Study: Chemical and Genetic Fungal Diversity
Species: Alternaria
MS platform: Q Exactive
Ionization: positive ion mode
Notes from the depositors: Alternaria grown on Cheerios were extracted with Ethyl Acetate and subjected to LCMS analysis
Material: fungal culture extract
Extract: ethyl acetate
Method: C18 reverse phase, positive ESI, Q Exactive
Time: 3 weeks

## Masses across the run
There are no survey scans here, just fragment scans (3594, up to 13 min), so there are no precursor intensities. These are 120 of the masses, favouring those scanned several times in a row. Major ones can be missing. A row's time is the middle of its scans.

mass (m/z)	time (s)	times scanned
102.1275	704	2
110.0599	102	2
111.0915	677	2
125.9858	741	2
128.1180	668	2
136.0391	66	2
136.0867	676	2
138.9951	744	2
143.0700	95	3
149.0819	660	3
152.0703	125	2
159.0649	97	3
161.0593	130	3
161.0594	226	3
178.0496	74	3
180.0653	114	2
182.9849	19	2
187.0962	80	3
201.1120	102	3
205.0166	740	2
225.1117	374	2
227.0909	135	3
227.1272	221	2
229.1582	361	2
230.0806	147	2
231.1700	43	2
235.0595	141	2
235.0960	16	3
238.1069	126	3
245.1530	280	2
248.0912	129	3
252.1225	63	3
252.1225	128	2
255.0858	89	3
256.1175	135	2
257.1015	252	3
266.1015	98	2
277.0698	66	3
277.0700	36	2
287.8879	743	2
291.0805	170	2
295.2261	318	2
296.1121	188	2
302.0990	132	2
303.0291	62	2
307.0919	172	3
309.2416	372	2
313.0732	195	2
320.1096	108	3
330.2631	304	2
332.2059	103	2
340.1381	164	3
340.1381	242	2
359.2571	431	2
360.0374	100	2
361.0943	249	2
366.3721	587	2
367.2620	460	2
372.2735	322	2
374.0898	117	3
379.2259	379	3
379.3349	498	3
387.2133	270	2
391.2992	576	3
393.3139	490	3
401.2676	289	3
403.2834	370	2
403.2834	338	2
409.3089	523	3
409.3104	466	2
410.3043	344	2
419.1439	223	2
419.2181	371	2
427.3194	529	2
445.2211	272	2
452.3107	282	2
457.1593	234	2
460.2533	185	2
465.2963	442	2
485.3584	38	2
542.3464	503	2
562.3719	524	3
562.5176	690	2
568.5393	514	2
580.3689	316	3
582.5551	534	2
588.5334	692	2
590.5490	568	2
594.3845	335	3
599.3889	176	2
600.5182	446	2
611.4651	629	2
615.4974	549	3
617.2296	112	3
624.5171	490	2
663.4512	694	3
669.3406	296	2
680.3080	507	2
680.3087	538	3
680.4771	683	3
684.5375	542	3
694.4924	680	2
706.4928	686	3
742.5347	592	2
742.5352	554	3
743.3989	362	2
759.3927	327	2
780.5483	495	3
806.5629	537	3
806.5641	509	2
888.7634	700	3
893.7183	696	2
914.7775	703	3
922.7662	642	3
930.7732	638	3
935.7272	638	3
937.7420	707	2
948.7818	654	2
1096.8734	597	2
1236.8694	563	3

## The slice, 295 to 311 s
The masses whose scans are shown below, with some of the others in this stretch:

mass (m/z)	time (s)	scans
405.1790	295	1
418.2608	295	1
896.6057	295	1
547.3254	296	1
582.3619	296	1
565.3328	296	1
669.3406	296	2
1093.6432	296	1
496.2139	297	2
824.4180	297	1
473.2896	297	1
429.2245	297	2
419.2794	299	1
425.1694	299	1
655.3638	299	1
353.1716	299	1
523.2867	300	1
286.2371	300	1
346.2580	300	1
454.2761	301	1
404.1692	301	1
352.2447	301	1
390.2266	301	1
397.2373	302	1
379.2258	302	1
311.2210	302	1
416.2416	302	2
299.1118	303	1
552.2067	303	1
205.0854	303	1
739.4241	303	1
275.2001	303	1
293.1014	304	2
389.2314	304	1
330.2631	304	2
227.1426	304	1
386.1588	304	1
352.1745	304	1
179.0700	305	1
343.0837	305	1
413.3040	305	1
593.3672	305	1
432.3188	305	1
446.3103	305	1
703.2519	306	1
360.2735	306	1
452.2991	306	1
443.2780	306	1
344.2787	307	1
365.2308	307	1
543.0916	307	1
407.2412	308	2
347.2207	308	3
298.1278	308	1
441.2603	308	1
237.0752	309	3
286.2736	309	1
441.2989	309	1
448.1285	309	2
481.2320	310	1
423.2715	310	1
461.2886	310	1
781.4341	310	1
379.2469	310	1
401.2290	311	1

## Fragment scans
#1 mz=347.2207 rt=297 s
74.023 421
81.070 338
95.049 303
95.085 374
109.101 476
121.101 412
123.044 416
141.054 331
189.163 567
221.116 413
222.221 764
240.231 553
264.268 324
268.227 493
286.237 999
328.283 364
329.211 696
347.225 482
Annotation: Ion formula C21H31O4+; adduct and structure open. Estimated probability 0.96.
Annotated peaks: 81.070 = C6H9+; 95.049 = C6H7O+; 95.085 = C7H11+; 109.101 = C8H13+; 121.101 = C9H13+; 123.044 = C7H7O2+; 141.054 = C7H9O3+; 189.163 = C14H21+ (C7H10O4 lost); 221.116 = C13H17O3+ (C8H14O lost); 329.211 = C21H29O3+ (H2O lost); 347.225 = precursor

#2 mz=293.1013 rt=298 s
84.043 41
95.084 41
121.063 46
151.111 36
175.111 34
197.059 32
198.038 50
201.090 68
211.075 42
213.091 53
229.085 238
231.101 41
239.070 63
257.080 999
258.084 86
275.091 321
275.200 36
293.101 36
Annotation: [M+H]+ of C15H16O6. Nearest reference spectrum Altenuene, COc1cc(O)c2c(c1)C1=CC(O)C(O)CC1(C)OC2=O; the fit is partial, so an isomer is as likely. (Organoheterocyclic compounds > Benzopyrans).
Annotated peaks: 197.059 = C13H9O2+; 201.090 = C13H13O2+ (C2H4O4 lost); 211.075 = C14H11O2+; 213.091 = C14H13O2+ (CH4O4 lost); 229.085 = C14H13O3+ (CH2O2 + H2O lost); 231.101 = C14H15O3+ (CH2O3 lost); 239.070 = C15H11O3+ (3 H2O lost); 257.080 = C15H13O4+ (2 H2O lost); 275.091 = C15H15O5+ (H2O lost); 293.101 = precursor

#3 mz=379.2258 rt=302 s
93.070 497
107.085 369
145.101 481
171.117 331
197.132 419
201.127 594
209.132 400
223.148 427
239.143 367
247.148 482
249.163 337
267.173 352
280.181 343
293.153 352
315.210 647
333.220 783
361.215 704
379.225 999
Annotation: Tentative composition C25H31O3+. Estimated probability 0.63.
Annotated peaks: 93.070 = C7H9+; 107.085 = C8H11+; 145.101 = C11H13+; 171.117 = C13H15+; 197.132 = C15H17+ (C10H14O3 lost); 201.127 = C14H17O+ (C11H14O2 lost); 209.132 = C16H17+ (C9H14O3 lost); 223.148 = C17H19+ (C8H12O3 lost); 239.143 = C17H19O+ (C8H12O2 lost); 247.148 = C19H19+ (C6H12O3 lost); 249.163 = C19H21+ (C6H10O3 lost); 267.173 = C19H23O+ (C6H8O2 lost); 280.181 = C20H24O+•; 293.153 = C20H21O2+ (C5H10O lost); 315.210 = C24H27+ (CH2O2 + H2O lost); 333.220 = C24H29O+ (CH2O2 lost); 361.215 = C25H29O2+ (H2O lost); 379.225 = precursor

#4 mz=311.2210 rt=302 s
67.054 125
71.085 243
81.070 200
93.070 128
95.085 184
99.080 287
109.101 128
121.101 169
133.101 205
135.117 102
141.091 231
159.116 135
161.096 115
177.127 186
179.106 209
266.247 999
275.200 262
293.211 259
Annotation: Ion formula C18H31O4+; adduct and structure open. Estimated probability 1.00.
Annotated peaks: 67.054 = C5H7+; 71.085 = C5H11+; 81.070 = C6H9+; 93.070 = C7H9+; 95.085 = C7H11+; 99.080 = C6H11O+; 109.101 = C8H13+; 121.101 = C9H13+ (C9H18O4 lost); 133.101 = C10H13+ (C8H18O4 lost); 135.117 = C10H15+ (C8H16O4 lost); 141.091 = C8H13O2+ (C10H18O2 lost); 159.116 = C12H15+; 161.096 = C11H13O+; 177.127 = C12H17O+ (C6H14O3 lost); 179.106 = C11H15O2+ (C7H16O2 lost); 275.200 = C18H27O2+ (2 H2O lost); 293.211 = C18H29O3+ (H2O lost)

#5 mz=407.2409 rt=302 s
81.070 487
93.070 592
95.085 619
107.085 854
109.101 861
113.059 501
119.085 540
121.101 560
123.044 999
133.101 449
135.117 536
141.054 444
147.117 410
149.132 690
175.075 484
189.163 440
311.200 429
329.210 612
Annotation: Tentative composition C23H35O6+. Estimated probability 0.63.
Annotated peaks: 81.070 = C6H9+; 93.070 = C7H9+; 95.085 = C7H11+; 107.085 = C8H11+; 109.101 = C8H13+; 113.059 = C6H9O2+; 119.085 = C9H11+; 121.101 = C9H13+; 123.044 = C7H7O2+; 133.101 = C10H13+; 135.117 = C10H15+; 141.054 = C7H9O3+; 147.117 = C11H15+; 149.132 = C11H17+; 175.075 = C11H11O2+; 189.163 = C14H21+; 311.200 = C21H27O2+; 329.210 = C21H29O3+ (C2H6O3 lost)

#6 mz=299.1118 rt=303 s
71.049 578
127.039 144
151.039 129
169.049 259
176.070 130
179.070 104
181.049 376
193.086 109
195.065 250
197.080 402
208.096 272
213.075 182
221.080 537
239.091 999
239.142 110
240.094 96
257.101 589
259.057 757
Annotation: C14H19O7+; most likely C14H18O7 as [M+H]+. No structure assigned. Estimated probability 0.84.
Annotated peaks: 71.049 = C4H7O+; 127.039 = C6H7O3+ (C8H12O4 lost); 151.039 = C8H7O3+ (C6H12O4 lost); 169.049 = C8H9O4+ (C6H10O3 lost); 179.070 = C10H11O3+ (C4H8O4 lost); 181.049 = C9H9O4+ (C5H10O3 lost); 193.086 = C11H13O3+ (C3H6O4 lost); 195.065 = C10H11O4+ (C4H8O3 lost); 197.080 = C10H13O4+ (C4H6O3 lost); 213.075 = C10H13O5+ (C4H6O2 lost); 221.080 = C12H13O4+ (C2H6O3 lost); 239.091 = C12H15O5+ (C2H4O2 lost); 257.101 = C12H17O6+ (C2H2O lost)

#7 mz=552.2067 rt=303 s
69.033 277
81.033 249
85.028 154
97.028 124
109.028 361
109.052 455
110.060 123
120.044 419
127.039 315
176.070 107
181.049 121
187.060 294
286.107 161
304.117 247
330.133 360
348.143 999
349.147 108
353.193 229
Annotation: Tentative composition C26H34NO12+. Estimated probability 0.84.
Annotated peaks: 69.033 = C4H5O+; 81.033 = C5H5O+; 85.028 = C4H5O2+; 97.028 = C5H5O2+; 109.028 = C6H5O2+; 109.052 = C6H7NO+•; 110.060 = C6H8NO+; 120.044 = C7H6NO+; 127.039 = C6H7O3+; 176.070 = C10H10NO2+; 181.049 = C9H9O4+; 187.060 = C8H11O5+; 286.107 = C16H16NO4+; 304.117 = C16H18NO5+; 330.133 = C18H20NO5+; 348.143 = C18H22NO6+

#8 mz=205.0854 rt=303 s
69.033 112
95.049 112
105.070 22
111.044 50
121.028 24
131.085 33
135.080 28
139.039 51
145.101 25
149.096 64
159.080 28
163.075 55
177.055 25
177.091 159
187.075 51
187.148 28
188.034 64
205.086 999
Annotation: Ion formula C12H13O3+; adduct and structure open. Estimated probability 1.00.
Annotated peaks: 69.033 = C4H5O+ (C8H8O2 lost); 95.049 = C6H7O+ (C6H6O2 lost); 105.070 = C8H9+ (C4H4O3 lost); 111.044 = C6H7O2+ (C6H6O lost); 121.028 = C7H5O2+ (C5H8O lost); 131.085 = C10H11+ (C2H2O3 lost); 135.080 = C9H11O+ (C3H2O2 lost); 139.039 = C7H7O3+ (C5H6 lost); 149.096 = C10H13O+ (C2O2 lost); 159.080 = C11H11O+ (CH2O2 lost); 163.075 = C10H11O2+ (C2H2O lost); 177.055 = C10H9O3+ (C2H4 lost); 177.091 = C11H13O2+ (CO lost); 187.075 = C12H11O2+ (H2O lost); 205.086 = precursor

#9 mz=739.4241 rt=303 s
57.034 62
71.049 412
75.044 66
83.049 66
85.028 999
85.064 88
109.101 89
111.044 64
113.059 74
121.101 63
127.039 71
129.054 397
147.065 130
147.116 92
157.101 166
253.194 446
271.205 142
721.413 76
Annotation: Tentatively CC1OC(OC2C(OC3CCC4(C)C(=CCC5C4CCC4(C)C5CC5OC6(CCC(CO)CO6)C(C)C54)C3)OC(CO)C(O)C2O)C(O)C(O)C1O or a related isomer (C39H62O13, [M+H]+). Estimated probability 0.52. Class: Steroids and steroid derivatives.
Annotated peaks: 57.034 = C3H5O+; 71.049 = C4H7O+; 75.044 = C3H7O2+; 83.049 = C5H7O+; 85.028 = C4H5O2+; 85.064 = C5H9O+; 109.101 = C8H13+; 111.044 = C6H7O2+; 113.059 = C6H9O2+; 121.101 = C9H13+; 127.039 = C6H7O3+; 129.054 = C6H9O3+; 147.065 = C6H11O4+; 147.116 = C11H15+; 157.101 = C12H13+; 253.194 = C19H25+; 271.205 = C19H27O+; 721.413 = C39H61O12+ (H2O lost)

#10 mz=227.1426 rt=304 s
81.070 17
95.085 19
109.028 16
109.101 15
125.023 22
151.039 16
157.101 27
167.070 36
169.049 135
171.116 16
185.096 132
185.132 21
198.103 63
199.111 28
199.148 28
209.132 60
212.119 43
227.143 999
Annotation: Ion formula C16H19O+; adduct and structure open. Estimated probability 0.92.
Annotated peaks: 81.070 = C6H9+ (C10H10O lost); 95.085 = C7H11+ (C9H8O lost); 109.101 = C8H13+ (C8H6O lost); 157.101 = C12H13+ (C4H6O lost); 171.116 = C13H15+ (C3H4O lost); 185.096 = C13H13O+ (C3H6 lost); 185.132 = C14H17+ (C2H2O lost); 198.103 = C14H14O+•; 199.111 = C14H15O+ (C2H4 lost); 199.148 = C15H19+ (CO lost); 209.132 = C16H17+ (H2O lost); 212.119 = C15H16O+•; 227.143 = precursor

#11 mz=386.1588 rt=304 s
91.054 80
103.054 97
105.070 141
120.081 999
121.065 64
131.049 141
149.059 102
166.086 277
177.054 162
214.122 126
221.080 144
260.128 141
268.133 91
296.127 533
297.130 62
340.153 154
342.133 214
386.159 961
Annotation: Ion formula C21H24NO6+; adduct and structure open. Estimated probability 0.98. Class: Carboxylic acids and derivatives.
Annotated peaks: 91.054 = C7H7+; 103.054 = C8H7+; 105.070 = C8H9+; 120.081 = C8H10N+; 121.065 = C8H9O+; 131.049 = C9H7O+; 149.059 = C9H9O2+; 166.086 = C9H12NO2+; 177.054 = C10H9O3+; 214.122 = C14H16NO+ (C7H8O5 lost); 221.080 = C12H13O4+ (C9H11NO2 lost); 260.128 = C15H18NO3+ (C6H6O3 lost); 268.133 = C17H18NO2+ (C4H6O4 lost); 296.127 = C18H18NO3+ (C3H6O3 lost); 340.153 = C20H22NO4+ (CH2O2 lost); 342.133 = C19H20NO5+ (C2H4O lost); 386.159 = precursor

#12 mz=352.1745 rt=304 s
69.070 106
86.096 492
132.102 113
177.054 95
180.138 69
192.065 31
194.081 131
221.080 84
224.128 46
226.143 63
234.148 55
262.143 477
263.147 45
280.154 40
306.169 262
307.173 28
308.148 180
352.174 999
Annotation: C18H26NO6+; most likely C18H25NO6 as [M+H]+. No structure assigned. Estimated probability 0.82. Class: Carboxylic acids and derivatives.
Annotated peaks: 69.070 = C5H9+; 86.096 = C5H12N+; 132.102 = C6H14NO2+; 177.054 = C10H9O3+ (C8H17NO3 lost); 180.138 = C11H18NO+ (C7H8O5 lost); 192.065 = C10H10NO3+ (C8H16O3 lost); 194.081 = C10H12NO3+ (C8H14O3 lost); 221.080 = C12H13O4+ (C6H13NO2 lost); 224.128 = C12H18NO3+ (C6H8O3 lost); 226.143 = C12H20NO3+ (C6H6O3 lost); 234.148 = C14H20NO2+ (C4H6O4 lost); 262.143 = C15H20NO3+ (C3H6O3 lost); 280.154 = C15H22NO4+ (C3H4O2 lost); 306.169 = C17H24NO4+ (CH2O2 lost); 308.148 = C16H22NO5+ (C2H4O lost); 352.174 = precursor

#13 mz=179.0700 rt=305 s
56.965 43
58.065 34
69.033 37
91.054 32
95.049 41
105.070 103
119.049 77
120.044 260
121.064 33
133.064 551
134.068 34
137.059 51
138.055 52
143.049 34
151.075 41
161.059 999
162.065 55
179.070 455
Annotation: Level 3: related to the [M+H]+ ion of 5-Methylmellein, Cc1ccc(O)c2c1CC(C)OC2=O, with -CH2 (-14.0157 Da). Ion C10H11O3+, neutral C10H10O3. The scaffold is a hypothesis.
Annotated peaks: 91.054 = C7H7+ (C3H4O3 lost); 105.070 = C8H9+ (C2H2O3 lost); 133.064 = C9H9O+ (CH2O2 lost); 151.075 = C9H11O2+ (CO lost); 161.059 = C10H9O2+ (H2O lost); 179.070 = precursor

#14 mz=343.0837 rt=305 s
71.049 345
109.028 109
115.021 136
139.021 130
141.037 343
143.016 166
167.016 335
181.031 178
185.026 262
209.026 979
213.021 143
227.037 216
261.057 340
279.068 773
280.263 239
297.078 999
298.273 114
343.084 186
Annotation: C15H19O7S+; most likely C15H18O7S as [M+H]+. No structure assigned. Estimated probability 0.96.
Annotated peaks: 71.049 = C4H7O+; 109.028 = C6H5O2+; 115.021 = C5H7OS+; 139.021 = C7H7OS+; 141.037 = C7H9OS+; 143.016 = C6H7O2S+; 167.016 = C8H7O2S+ (C7H12O5 lost); 181.031 = C9H9O2S+ (C6H10O5 lost); 185.026 = C8H9O3S+ (C7H10O4 lost); 209.026 = C10H9O3S+ (C5H10O4 lost); 213.021 = C9H9O4S+ (C6H10O3 lost); 227.037 = C10H11O4S+ (C5H8O3 lost); 261.057 = C14H13O3S+; 279.068 = C14H15O4S+ (CH2O2 + H2O lost); 297.078 = C14H17O5S+ (CH2O2 lost); 343.084 = precursor

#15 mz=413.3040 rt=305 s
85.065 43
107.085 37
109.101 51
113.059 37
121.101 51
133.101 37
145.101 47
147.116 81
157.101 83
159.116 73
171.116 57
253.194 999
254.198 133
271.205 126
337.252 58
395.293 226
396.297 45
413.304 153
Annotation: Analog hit: diosgenin | CC1CCC2(OC1)OC1CC3C4CC=C5CC(O)CCC5(C)C4CCC3(C)C1C2C | [M+H-H2O]+ | delta +15.9949 | +O. Ion formula C27H41O3+. The formula is firmer than the structure.
Annotated peaks: 107.085 = C8H11+; 109.101 = C8H13+; 121.101 = C9H13+; 133.101 = C10H13+; 145.101 = C11H13+; 147.116 = C11H15+; 157.101 = C12H13+; 159.116 = C12H15+; 171.116 = C13H15+; 253.194 = C19H25+ (C8H16O3 lost); 271.205 = C19H27O+ (C8H14O2 lost); 395.293 = C27H39O2+ (H2O lost); 413.304 = precursor

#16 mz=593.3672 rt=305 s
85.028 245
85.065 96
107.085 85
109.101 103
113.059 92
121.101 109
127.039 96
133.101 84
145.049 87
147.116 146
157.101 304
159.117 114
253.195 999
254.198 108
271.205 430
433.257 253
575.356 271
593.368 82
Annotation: Ion formula C33H53O9+; adduct and structure open. Estimated probability 1.00. Class: Steroids and steroid derivatives.
Annotated peaks: 85.028 = C4H5O2+; 85.065 = C5H9O+; 107.085 = C8H11+; 109.101 = C8H13+; 113.059 = C6H9O2+; 121.101 = C9H13+; 127.039 = C6H7O3+; 133.101 = C10H13+; 145.049 = C6H9O4+; 147.116 = C11H15+; 157.101 = C12H13+; 159.117 = C12H15+; 253.195 = C19H25+; 271.205 = C19H27O+; 433.257 = C25H37O6+ (C8H16O3 lost); 575.356 = C33H51O8+ (H2O lost); 593.368 = precursor

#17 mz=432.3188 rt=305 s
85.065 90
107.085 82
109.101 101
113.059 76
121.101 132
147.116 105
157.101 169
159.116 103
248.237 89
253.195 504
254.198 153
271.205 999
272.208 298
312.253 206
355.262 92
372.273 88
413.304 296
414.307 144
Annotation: Fragments with one fitting formula: 159.116 C12H15+, 157.101 C12H13+, 147.116 C11H15+, 121.101 C9H13+, 113.059 C6H9O2+, 109.101 C8H13+, 107.085 C8H11+, 85.065 C5H9O+. No formula scored well. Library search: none.

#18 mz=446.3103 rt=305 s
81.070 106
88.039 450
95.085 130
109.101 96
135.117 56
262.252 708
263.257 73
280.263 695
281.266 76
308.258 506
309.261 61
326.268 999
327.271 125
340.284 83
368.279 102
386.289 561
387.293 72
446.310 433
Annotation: C23H44NO7+; most likely C23H43NO7 as [M+H]+. No structure assigned. Estimated probability 0.78.
Annotated peaks: 81.070 = C6H9+; 88.039 = C3H6NO2+; 95.085 = C7H11+; 109.101 = C8H13+; 135.117 = C10H15+; 262.252 = C18H32N+ (C5H12O7 lost); 280.263 = C18H34NO+ (C5H10O6 lost); 308.258 = C19H34NO2+ (C4H10O5 lost); 326.268 = C19H36NO3+ (C4H8O4 lost); 340.284 = C20H38NO3+ (C3H6O4 lost); 368.279 = C21H38NO4+ (C2H6O3 lost); 386.289 = C21H40NO5+ (C2H4O2 lost); 446.310 = precursor

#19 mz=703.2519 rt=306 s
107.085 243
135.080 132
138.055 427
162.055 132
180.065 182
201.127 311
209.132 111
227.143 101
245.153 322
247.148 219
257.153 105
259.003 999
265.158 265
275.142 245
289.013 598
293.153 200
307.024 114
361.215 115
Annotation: Fragments with one fitting formula: 138.055 C7H8NO2+, 135.080 C9H11O+, 107.085 C8H11+. No formula scored well. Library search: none.

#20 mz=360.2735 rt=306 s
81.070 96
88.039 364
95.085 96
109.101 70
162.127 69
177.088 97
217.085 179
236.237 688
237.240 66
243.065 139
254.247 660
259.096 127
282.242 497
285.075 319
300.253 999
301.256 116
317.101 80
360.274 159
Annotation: C19H38NO5+; most likely C19H37NO5 as [M+H]+. No structure assigned. Estimated probability 0.83.
Annotated peaks: 81.070 = C6H9+; 88.039 = C3H6NO2+; 95.085 = C7H11+; 109.101 = C8H13+; 162.127 = C11H16N+; 236.237 = C16H30N+ (C3H8O5 lost); 254.247 = C16H32NO+ (C3H6O4 lost); 282.242 = C17H32NO2+ (C2H6O3 lost); 300.253 = C17H34NO3+ (C2H4O2 lost); 360.274 = precursor

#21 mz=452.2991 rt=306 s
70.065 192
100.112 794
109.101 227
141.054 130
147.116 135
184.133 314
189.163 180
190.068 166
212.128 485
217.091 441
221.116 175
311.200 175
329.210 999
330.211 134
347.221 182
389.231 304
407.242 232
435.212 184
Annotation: Ion formula C25H42NO6+; adduct and structure open. This scan alone may not settle the call. Estimated probability 0.94.
Annotated peaks: 109.101 = C8H13+; 141.054 = C7H9O3+; 147.116 = C11H15+; 184.133 = C10H18NO2+; 189.163 = C14H21+; 212.128 = C11H18NO3+; 221.116 = C13H17O3+; 347.221 = C21H31O4+ (C4H11NO2 lost); 389.231 = C23H33O5+; 407.242 = C23H35O6+ (C2H7N lost)

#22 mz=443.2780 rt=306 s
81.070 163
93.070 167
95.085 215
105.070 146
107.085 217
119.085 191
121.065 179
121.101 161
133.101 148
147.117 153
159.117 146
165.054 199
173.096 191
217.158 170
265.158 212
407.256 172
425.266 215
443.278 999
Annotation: Ion formula C27H39O5+; adduct and structure open. Estimated probability 0.98.
Annotated peaks: 81.070 = C6H9+; 93.070 = C7H9+; 95.085 = C7H11+; 105.070 = C8H9+; 107.085 = C8H11+; 119.085 = C9H11+; 121.065 = C8H9O+; 121.101 = C9H13+; 133.101 = C10H13+; 147.117 = C11H15+; 159.117 = C12H15+; 165.054 = C9H9O3+; 173.096 = C12H13O+; 217.158 = C15H21O+; 265.158 = C19H21O+ (C8H18O4 lost); 407.256 = C27H35O3+ (2 H2O lost); 443.278 = precursor

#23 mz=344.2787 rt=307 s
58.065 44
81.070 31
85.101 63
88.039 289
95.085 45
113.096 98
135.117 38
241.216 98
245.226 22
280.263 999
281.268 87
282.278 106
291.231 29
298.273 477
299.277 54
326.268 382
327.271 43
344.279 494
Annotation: Ion formula C19H38NO4+; adduct and structure open. Estimated probability 1.00.
Annotated peaks: 58.065 = C3H8N+; 85.101 = C6H13+; 88.039 = C3H6NO2+; 95.085 = C7H11+; 113.096 = C7H13O+; 241.216 = C15H29O2+ (C4H9NO2 lost); 280.263 = C18H34NO+ (CH2O2 + H2O lost); 282.278 = C18H36NO+ (CH2O3 lost); 298.273 = C18H36NO2+ (CH2O2 lost); 326.268 = C19H36NO3+ (H2O lost); 344.279 = precursor

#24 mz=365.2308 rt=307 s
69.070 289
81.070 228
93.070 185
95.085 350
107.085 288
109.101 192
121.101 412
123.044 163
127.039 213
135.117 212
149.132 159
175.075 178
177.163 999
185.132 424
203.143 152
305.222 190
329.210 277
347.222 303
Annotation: Ion formula C21H33O5+; adduct and structure open. Estimated probability 1.00.
Annotated peaks: 69.070 = C5H9+; 81.070 = C6H9+; 93.070 = C7H9+; 95.085 = C7H11+; 107.085 = C8H11+; 109.101 = C8H13+; 121.101 = C9H13+; 123.044 = C7H7O2+; 127.039 = C6H7O3+; 135.117 = C10H15+; 149.132 = C11H17+; 175.075 = C11H11O2+ (C10H22O3 lost); 177.163 = C13H21+ (C8H12O5 lost); 185.132 = C14H17+ (C7H16O5 lost); 203.143 = C14H19O+ (C7H14O4 lost); 329.210 = C21H29O3+ (2 H2O lost); 347.222 = C21H31O4+ (H2O lost)

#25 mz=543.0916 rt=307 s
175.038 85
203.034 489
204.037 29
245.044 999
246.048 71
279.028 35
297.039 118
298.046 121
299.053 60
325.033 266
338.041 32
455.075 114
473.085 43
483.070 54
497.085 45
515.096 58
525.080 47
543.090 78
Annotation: C29H19O11+; most likely C29H18O11 as [M+H]+. No structure assigned. Estimated probability 0.89.
Annotated peaks: 175.038 = C10H7O3+; 203.034 = C11H7O4+; 245.044 = C13H9O5+; 297.039 = C16H9O6+; 298.046 = C16H10O6+•; 299.053 = C16H11O6+; 325.033 = C17H9O7+; 455.075 = C26H15O8+ (C3H4O3 lost); 473.085 = C26H17O9+ (C3H2O2 lost); 483.070 = C27H15O9+ (C2H4O2 lost); 497.085 = C28H17O9+ (CH2O2 lost); 515.096 = C28H19O10+ (CO lost); 525.080 = C29H17O10+ (H2O lost); 543.090 = precursor

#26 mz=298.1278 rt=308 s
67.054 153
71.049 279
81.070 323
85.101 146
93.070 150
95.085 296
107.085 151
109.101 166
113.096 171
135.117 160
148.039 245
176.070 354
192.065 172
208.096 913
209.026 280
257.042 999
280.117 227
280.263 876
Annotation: Tentative composition C14H20NO6+. Estimated probability 0.60.
Annotated peaks: 67.054 = C5H7+; 71.049 = C4H7O+; 81.070 = C6H9+; 85.101 = C6H13+; 93.070 = C7H9+; 95.085 = C7H11+; 107.085 = C8H11+ (C6H9NO6 lost); 109.101 = C8H13+ (C6H7NO6 lost); 113.096 = C7H13O+ (C7H7NO5 lost); 135.117 = C10H15+ (C4H5NO6 lost); 148.039 = C8H6NO2+ (C6H14O4 lost); 176.070 = C10H10NO2+ (C4H10O4 lost); 192.065 = C10H10NO3+ (C4H10O3 lost); 208.096 = C11H14NO3+ (C3H6O3 lost); 280.117 = C14H18NO5+ (H2O lost)

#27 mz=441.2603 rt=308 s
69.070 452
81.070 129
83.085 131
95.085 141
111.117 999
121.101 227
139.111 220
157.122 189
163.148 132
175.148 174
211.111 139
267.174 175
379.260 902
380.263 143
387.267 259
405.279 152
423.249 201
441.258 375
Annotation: Tentative composition C25H38NaO5+. Estimated probability 0.60.
Annotated peaks: 69.070 = C5H9+; 81.070 = C6H9+; 83.085 = C6H11+; 95.085 = C7H11+; 111.117 = C8H15+; 121.101 = C9H13+; 139.111 = C9H15O+; 157.122 = C9H17O2+; 163.148 = C12H19+; 175.148 = C13H19+; 211.111 = C15H15O+; 267.174 = C19H23O+; 379.260 = C24H36NaO2+ (CH2O3 lost); 423.249 = C25H36NaO4+ (H2O lost); 441.258 = precursor

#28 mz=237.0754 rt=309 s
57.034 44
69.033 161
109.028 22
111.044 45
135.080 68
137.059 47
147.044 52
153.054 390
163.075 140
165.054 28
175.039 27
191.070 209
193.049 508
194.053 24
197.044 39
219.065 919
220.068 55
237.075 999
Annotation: Tentatively Radicinin, CC=Cc1cc2c(c(=O)o1)C(=O)C(O)C(C)O2 or a related isomer (C12H12O5, [M+H]+). Estimated probability 0.51.
Annotated peaks: 57.034 = C3H5O+ (C9H8O4 lost); 69.033 = C4H5O+ (C8H8O4 lost); 111.044 = C6H7O2+ (C6H6O3 lost); 135.080 = C9H11O+ (C3H2O4 lost); 137.059 = C8H9O2+ (C4H4O3 lost); 147.044 = C9H7O2+ (C3H6O3 lost); 153.054 = C8H9O3+ (C4H4O2 lost); 163.075 = C10H11O2+ (C2H2O3 lost); 191.070 = C11H11O3+ (CH2O2 lost); 193.049 = C10H9O4+ (C2H4O lost); 197.044 = C9H9O5+ (C3H4 lost); 219.065 = C12H11O4+ (H2O lost); 237.075 = precursor
Ranked candidates for C12H12O5 [M+H]+: Radicinin, CC=Cc1cc2c(c(=O)o1)C(=O)C(O)C(C)O2 (48%); CC=Cc1cc2c(c(=O)o1)C(=O)C(O)(CC)O2 (12%); not listed (40%)

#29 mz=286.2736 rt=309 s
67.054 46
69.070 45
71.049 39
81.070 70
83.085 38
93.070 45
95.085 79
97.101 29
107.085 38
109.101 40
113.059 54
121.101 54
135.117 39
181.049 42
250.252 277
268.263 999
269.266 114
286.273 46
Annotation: C17H36NO2+; most likely C17H35NO2 as [M+H]+. No structure assigned. Estimated probability 0.96. Class: Organooxygen compounds.
Annotated peaks: 67.054 = C5H7+; 69.070 = C5H9+; 81.070 = C6H9+; 93.070 = C7H9+; 95.085 = C7H11+; 109.101 = C8H13+; 113.059 = C6H9O2+; 121.101 = C9H13+; 250.252 = C17H32N+ (2 H2O lost); 268.263 = C17H34NO+ (H2O lost); 286.273 = precursor

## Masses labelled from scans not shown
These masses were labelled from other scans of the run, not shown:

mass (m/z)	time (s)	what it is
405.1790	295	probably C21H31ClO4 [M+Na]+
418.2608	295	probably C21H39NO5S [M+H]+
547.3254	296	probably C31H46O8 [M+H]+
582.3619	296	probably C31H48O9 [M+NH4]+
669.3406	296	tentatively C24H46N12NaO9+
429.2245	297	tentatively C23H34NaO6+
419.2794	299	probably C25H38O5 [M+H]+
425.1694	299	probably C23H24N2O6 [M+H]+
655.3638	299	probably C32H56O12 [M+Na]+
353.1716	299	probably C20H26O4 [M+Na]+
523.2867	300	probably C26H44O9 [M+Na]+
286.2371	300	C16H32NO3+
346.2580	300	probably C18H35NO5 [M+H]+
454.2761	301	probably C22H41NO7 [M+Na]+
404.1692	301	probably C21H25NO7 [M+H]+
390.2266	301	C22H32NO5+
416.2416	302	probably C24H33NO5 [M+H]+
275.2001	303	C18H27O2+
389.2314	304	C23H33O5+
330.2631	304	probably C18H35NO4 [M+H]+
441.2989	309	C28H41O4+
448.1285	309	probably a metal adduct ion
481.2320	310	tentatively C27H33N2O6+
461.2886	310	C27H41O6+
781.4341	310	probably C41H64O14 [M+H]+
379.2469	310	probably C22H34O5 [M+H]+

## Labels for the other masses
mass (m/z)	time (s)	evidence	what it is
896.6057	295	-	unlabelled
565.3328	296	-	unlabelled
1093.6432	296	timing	probably [2M+H]+ of the molecule that gives 547.3254 (C31H46O8)
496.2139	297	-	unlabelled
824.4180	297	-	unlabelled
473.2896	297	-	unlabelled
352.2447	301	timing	probably [M+Na]+ of the molecule that gives 330.2631 (C18H35NO4)
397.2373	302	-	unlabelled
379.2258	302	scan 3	tentatively C25H31O3+
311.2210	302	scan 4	C18H31O4+
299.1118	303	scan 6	probably C14H18O7 [M+H]+
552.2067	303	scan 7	tentatively C26H34NO12+
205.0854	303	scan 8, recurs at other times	C12H13O3+ (perhaps background, or a peak's tail)
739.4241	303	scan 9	tentatively CC1OC(OC2C(OC3CCC4(C)C(=CCC5C4CCC4(C)C5CC5OC6(CCC(CO)CO6)C(C)C54)C3)OC(CO)C(O)C2O)C(O)C(O)C1O or an isomer, C39H62O13 [M+H]+
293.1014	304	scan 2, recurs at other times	tentatively Altenuene or an isomer, C15H16O6 [M+H]+ (perhaps background, or a peak's tail)
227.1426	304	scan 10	C16H19O+
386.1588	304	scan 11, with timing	probably [M+H-H2O]+ of the molecule that gives 404.1692 (C21H25NO7)
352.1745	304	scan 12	probably C18H25NO6 [M+H]+
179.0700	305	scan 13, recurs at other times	probably C10H10O3 [M+H]+ (perhaps background, or a peak's tail)
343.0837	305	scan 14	probably C15H18O7S [M+H]+
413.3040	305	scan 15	C27H41O3+
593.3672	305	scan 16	C33H53O9+
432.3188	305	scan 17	unlabelled
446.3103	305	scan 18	probably C23H43NO7 [M+H]+
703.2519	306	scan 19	unlabelled
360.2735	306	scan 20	probably C19H37NO5 [M+H]+
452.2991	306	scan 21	probably C25H42NO6+
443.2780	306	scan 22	C27H39O5+
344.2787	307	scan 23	C19H38NO4+
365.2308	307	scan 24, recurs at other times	C21H33O5+ (perhaps background, or a peak's tail)
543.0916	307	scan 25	probably C29H18O11 [M+H]+
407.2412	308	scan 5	tentatively C23H35O6+
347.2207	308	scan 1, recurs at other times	C21H31O4+ (perhaps background, or a peak's tail)
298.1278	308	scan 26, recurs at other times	tentatively C14H20NO6+ (perhaps background, or a peak's tail)
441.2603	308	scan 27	tentatively C25H38NaO5+
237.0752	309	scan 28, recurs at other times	tentatively Radicinin or an isomer, C12H12O5 [M+H]+ (perhaps background, or a peak's tail)
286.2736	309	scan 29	probably C17H35NO2 [M+H]+
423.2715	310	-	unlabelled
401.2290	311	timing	probably [M+Na]+ of the molecule that gives 379.2469 (C22H34O5)

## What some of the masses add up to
- At 296 s, 2 masses probably come from one molecule, C31H46O8: 547.3254 [M+H]+ and 1093.6432 [2M+H]+.
- At 301 s, 2 masses probably come from one molecule, C21H25NO7: 404.1692 [M+H]+ and 386.1588 [M+H-H2O]+.
- At 304 s, 2 masses probably come from one molecule, C18H35NO4: 330.2631 [M+H]+ and 352.2447 [M+Na]+.
- At 310 s, 2 masses probably come from one molecule, C22H34O5: 379.2469 [M+H]+ and 401.2290 [M+Na]+.